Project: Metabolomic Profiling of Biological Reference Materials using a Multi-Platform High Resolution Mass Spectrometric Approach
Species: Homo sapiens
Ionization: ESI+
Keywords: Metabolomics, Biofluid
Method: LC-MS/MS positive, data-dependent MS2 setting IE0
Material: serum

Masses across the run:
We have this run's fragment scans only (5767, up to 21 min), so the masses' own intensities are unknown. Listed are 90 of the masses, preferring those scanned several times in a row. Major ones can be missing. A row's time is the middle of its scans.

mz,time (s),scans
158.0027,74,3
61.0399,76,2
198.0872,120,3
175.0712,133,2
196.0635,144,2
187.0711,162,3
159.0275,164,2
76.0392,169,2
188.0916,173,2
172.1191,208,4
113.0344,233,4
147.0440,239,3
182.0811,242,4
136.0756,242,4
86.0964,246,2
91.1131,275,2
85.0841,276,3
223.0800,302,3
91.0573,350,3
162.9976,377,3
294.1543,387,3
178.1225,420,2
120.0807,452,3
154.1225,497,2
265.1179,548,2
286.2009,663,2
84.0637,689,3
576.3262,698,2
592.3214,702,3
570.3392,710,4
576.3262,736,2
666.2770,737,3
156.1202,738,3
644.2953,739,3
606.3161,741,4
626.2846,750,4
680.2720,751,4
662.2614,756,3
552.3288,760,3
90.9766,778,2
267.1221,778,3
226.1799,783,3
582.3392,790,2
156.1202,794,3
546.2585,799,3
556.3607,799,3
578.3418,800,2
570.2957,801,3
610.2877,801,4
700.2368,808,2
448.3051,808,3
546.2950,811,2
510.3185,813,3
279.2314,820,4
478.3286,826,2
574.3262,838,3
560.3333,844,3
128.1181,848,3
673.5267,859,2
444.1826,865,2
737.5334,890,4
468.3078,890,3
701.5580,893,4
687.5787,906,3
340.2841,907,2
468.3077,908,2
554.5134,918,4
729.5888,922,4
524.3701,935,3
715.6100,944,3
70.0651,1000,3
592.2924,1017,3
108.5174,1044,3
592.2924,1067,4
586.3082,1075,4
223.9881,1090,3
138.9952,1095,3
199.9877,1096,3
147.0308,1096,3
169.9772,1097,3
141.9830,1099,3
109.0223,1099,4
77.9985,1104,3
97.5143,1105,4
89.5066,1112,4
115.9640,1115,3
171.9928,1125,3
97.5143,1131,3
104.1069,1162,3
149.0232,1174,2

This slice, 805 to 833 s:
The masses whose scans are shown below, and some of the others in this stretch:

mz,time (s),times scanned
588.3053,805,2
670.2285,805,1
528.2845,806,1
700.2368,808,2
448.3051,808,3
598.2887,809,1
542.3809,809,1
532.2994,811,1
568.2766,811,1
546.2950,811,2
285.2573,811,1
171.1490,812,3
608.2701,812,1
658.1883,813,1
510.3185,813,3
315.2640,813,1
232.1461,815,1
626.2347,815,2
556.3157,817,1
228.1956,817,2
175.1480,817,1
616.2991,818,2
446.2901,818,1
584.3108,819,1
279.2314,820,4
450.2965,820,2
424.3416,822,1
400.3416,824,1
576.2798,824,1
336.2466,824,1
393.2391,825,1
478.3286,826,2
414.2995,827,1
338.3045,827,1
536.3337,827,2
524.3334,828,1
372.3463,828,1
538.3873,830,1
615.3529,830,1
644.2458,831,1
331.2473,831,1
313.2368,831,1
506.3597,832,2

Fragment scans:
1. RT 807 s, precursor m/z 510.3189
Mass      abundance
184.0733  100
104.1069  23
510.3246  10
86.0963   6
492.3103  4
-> A weak lead: LPC 16:1;O, C24H48NO8P, [M+H]+. Confidence 0.95.
Assigned peaks: 86.0963 C5H12N+ | 104.1069 C5H14NO+ | 184.0733 C5H15NO4P+ | 510.3246 C24H49NO8P+ (precursor)

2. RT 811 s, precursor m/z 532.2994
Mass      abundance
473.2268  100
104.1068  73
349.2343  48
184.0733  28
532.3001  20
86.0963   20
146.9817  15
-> Elutes with scan 1, and together they fit one molecule, C24H48NO8P, as [M+H]+ there and [M+Na]+ here. That would make the ion C24H48NNaO8P+.
Assigned peaks: 86.0963 C5H12N+ | 104.1068 C5H14NO+ | 146.9817 C2H5NaO4P+ | 349.2343 C19H34NaO4+ | 473.2268 C21H39NaO8P+ | 532.3001 C24H48NNaO8P+ (precursor)

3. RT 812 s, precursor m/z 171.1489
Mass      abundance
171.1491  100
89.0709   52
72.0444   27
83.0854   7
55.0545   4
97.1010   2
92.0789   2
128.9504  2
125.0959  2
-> Likely formula C9H18N2O ([M+H]+, ion C9H19N2O+). Confidence 0.89.
Candidates for C9H18N2O [M+H]+, with the chance of each: 3-Cyclohexyl-1,1-dimethylurea, CN(C)C(=O)NC1CCCCC1 0.28 | other 0.72
Assigned peaks: 55.0545 C4H7+ | 72.0444 C3H6NO+ | 83.0854 C6H11+ | 89.0709 C3H9N2O+ | 97.1010 C7H13+ | 171.1491 C9H19N2O+ (precursor)

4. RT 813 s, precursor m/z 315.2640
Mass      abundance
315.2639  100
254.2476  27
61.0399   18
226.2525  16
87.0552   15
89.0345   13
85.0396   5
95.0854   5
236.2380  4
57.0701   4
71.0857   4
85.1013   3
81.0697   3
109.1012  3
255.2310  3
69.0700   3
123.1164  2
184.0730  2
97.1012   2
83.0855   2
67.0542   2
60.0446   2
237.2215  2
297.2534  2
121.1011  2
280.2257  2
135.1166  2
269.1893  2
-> Likely formula C17H34N2O3 ([M+H]+, ion C17H35N2O3+). Confidence 0.76.
Assigned peaks: 57.0701 C4H9+ | 60.0446 C2H6NO+ | 67.0542 C5H7+ | 69.0700 C5H9+ | 71.0857 C5H11+ | 81.0697 C6H9+ | 83.0855 C6H11+ | 85.0396 C3H5N2O+ | 85.1013 C6H13+ | 87.0552 C3H7N2O+ | 89.0345 C2H5N2O2+ | 95.0854 C7H11+ | 97.1012 C7H13+ | 109.1012 C8H13+ | 121.1011 C9H13+ | 123.1164 C9H15+ | 135.1166 C10H15+ | 226.2525 C15H32N+ | 236.2380 C16H30N+ | 237.2215 C16H29O+ | 254.2476 C16H32NO+ | 255.2310 C16H31O2+ | 297.2534 C17H33N2O2+ | 315.2639 C17H35N2O3+ (precursor)

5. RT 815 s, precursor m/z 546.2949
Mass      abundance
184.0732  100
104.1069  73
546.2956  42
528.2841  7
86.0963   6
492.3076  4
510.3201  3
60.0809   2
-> By mass alone: 104.1069 C5H14NO+, 86.0963 C5H12N+.

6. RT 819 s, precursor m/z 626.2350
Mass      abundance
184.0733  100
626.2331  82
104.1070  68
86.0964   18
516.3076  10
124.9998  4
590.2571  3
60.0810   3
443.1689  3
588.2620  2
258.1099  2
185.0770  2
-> By mass alone: 104.1070 C5H14NO+, 86.0964 C5H12N+.

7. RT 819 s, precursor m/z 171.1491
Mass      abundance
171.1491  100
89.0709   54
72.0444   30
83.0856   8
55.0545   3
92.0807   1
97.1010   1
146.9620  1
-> Likely formula C9H18N2O ([M+H]+, ion C9H19N2O+). Confidence 0.90.
Candidates for C9H18N2O [M+H]+, with the chance of each: 3-Cyclohexyl-1,1-dimethylurea, CN(C)C(=O)NC1CCCCC1 0.28 | other 0.72
Assigned peaks: 55.0545 C4H7+ | 72.0444 C3H6NO+ | 83.0856 C6H11+ | 89.0709 C3H9N2O+ | 171.1491 C9H19N2O+ (precursor)

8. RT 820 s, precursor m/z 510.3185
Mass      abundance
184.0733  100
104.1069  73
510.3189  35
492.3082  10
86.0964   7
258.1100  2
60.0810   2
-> A weak lead: LPC 16:1;O, C24H48NO8P, [M+H]+. Confidence 0.95.
Assigned peaks: 86.0964 C5H12N+ | 104.1069 C5H14NO+ | 184.0733 C5H15NO4P+ | 492.3082 C24H47NO7P+ | 510.3189 C24H49NO8P+ (precursor)

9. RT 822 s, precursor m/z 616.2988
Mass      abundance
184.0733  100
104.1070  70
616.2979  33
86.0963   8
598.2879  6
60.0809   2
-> Candidate ion formulas, none certain: C33H43N3NaO7+, score 0.80. If right, neutral C33H43N3O7, [M+Na]+. If C33H43N3NaO7+: assigned product ions: 598.2879 C33H41N3NaO6+, 104.1070 C5H14NO+, 86.0963 C5H12N+.

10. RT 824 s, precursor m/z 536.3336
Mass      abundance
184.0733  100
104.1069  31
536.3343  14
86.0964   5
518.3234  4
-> A weak lead: LPC 18:2;O, C26H50NO8P, [M+H]+. Confidence 0.95.
Assigned peaks: 86.0964 C5H12N+ | 104.1069 C5H14NO+ | 184.0733 C5H15NO4P+ | 518.3234 C26H49NO7P+ | 536.3343 C26H51NO8P+ (precursor)

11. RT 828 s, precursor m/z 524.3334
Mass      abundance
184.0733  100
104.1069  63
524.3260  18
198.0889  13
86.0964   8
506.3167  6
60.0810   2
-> Likely formula C25H50NO8P ([M+H]+, ion C25H51NO8P+). Confidence 0.98.
Assigned peaks: 86.0964 C5H12N+ | 104.1069 C5H14NO+ | 184.0733 C5H15NO4P+ | 198.0889 C6H17NO4P+

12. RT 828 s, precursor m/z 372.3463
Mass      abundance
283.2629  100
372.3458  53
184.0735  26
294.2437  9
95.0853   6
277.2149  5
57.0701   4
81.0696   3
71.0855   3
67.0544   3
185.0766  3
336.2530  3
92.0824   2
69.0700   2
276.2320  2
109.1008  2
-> [M]+ of C22H46NO3; a weak lead is 2-hexadecanoyloxyethyl-(2-hydroxyethyl)-dimethylazanium, CCCCCCCCCCCCCCCC(=O)OCC[N+](C)(C)CCO or something close to it. Confidence 0.63.
Assigned peaks: 95.0853 C7H11+ | 283.2629 C18H35O2+ | 372.3458 C22H46NO3+ (precursor)

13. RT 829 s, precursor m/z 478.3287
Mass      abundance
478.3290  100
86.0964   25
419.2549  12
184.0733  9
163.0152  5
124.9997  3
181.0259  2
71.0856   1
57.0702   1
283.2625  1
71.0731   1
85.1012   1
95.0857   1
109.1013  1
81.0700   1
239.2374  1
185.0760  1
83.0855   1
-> A weak lead: LPC 16:0, C24H50NO7P, [M+H-H2O]+. Confidence 0.55.
Assigned peaks: 57.0702 C4H9+ | 71.0856 C5H11+ | 86.0964 C5H12N+ | 124.9997 C2H6O4P+ | 163.0152 C5H8O4P+ | 181.0259 C5H10O5P+ | 184.0733 C5H15NO4P+ | 283.2625 C18H35O2+ | 419.2549 C21H40O6P+ | 478.3290 C24H49NO6P+ (precursor)

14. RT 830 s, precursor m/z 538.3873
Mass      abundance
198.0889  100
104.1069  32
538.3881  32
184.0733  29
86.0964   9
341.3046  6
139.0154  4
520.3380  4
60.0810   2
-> Likely formula C27H56NO7P ([M+H]+, ion C27H57NO7P+). Confidence 0.84. Likely class: Glycerophospholipids.
Candidates, with the chance of each: CCCCCCCCCCCCCCCCOCC(COP(=O)(OC)OCC[N+](C)(C)C)OC(C)=O as [M]+ 0.12 | CCCCCCCCCCCCCCCCCC(=O)OCC(O)COP(=O)([O-])OCCC[N+](C)(C)C as [M+H]+ 0.05 | CCCCCCCCCCCCCCCCCC(=O)OCC(COP(=O)(O)OCC[N+](C)(C)C)OC as [M+H]+ 0.03 | other 0.80
Assigned peaks: 86.0964 C5H12N+ | 104.1069 C5H14NO+ | 139.0154 C3H8O4P+ | 184.0733 C5H15NO4P+ | 198.0889 C6H17NO4P+ | 341.3046 C21H41O3+ | 538.3881 C27H57NO7P+ (precursor)

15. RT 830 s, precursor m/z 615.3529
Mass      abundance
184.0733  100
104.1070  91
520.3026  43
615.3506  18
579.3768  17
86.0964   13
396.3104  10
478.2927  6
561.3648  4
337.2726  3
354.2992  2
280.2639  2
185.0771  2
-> Ion formula probably C28H57ClN2O8P+. Another ion of the same compound would help confirm this. Confidence 0.88.
Assigned peaks: 86.0964 C5H12N+ | 104.1070 C5H14NO+ | 396.3104 C23H42NO4+ | 579.3768 C28H56N2O8P+ | 615.3506 C28H57ClN2O8P+ (precursor)

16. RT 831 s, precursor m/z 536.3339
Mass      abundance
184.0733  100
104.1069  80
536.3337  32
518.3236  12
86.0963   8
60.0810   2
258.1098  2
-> A weak lead: LPC 18:2;O, C26H50NO8P, [M+H]+. Confidence 0.95.
Assigned peaks: 86.0963 C5H12N+ | 104.1069 C5H14NO+ | 184.0733 C5H15NO4P+ | 518.3236 C26H49NO7P+ | 536.3337 C26H51NO8P+ (precursor)

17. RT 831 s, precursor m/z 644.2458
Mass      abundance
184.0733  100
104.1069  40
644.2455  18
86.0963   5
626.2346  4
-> By mass alone: 104.1069 C5H14NO+, 86.0963 C5H12N+. Candidate ion formulas, none certain: C34H39NNaO10+, score 0.31.

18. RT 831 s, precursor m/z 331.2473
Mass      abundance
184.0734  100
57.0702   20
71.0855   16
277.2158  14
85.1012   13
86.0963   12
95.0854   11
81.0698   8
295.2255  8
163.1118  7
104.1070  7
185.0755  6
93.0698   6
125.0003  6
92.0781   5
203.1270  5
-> Mass differences fit 3 H2O to 277.2158. By mass alone: 104.1070 C5H14NO+, 95.0854 C7H11+, 93.0698 C7H9+, 86.0963 C5H12N+, 85.1012 C6H13+, 81.0698 C6H9+, 71.0855 C5H11+, 57.0702 C4H9+.

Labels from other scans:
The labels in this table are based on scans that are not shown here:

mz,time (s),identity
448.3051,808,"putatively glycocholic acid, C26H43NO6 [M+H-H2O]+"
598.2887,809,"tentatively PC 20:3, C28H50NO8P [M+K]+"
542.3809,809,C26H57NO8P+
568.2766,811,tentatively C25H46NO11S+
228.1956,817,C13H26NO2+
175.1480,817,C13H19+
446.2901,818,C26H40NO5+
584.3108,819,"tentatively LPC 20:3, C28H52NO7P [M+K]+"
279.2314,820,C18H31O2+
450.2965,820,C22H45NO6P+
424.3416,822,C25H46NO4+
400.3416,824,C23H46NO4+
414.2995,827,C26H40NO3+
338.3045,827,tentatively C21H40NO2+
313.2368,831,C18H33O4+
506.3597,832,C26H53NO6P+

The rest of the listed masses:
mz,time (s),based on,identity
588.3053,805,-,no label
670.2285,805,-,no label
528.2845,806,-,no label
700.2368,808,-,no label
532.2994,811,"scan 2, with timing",probably [M+Na]+ of the molecule that gives 510.3185 (tentatively LPC 16:1;O)
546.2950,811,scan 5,no label
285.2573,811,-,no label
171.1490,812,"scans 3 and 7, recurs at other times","probably C9H18N2O [M+H]+ (perhaps background, or a peak's tail)"
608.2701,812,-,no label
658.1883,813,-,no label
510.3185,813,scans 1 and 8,"tentatively LPC 16:1;O, C24H48NO8P [M+H]+"
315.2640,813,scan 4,probably C17H34N2O3 [M+H]+
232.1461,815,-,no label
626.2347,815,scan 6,no label
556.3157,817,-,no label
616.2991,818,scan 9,no label
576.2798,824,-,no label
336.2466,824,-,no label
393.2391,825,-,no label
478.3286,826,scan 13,"tentatively LPC 16:0, C24H50NO7P [M+H-H2O]+"
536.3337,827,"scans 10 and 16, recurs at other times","tentatively LPC 18:2;O, C26H50NO8P [M+H]+ (perhaps background, or a peak's tail)"
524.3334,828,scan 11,probably C25H50NO8P [M+H]+
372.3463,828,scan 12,"tentatively 2-hexadecanoyloxyethyl-(2-hydroxyethyl)-dimethylazanium or an isomer, C22H46NO3 [M]+"
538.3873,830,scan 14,probably C27H56NO7P [M+H]+
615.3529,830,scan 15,tentatively C28H57ClN2O8P+
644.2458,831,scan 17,no label
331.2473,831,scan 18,no label

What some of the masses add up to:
- At 813 s, 2 masses probably come from one molecule, tentatively LPC 16:1;O (C24H48NO8P): 510.3185 [M+H]+ and 532.2994 [M+Na]+.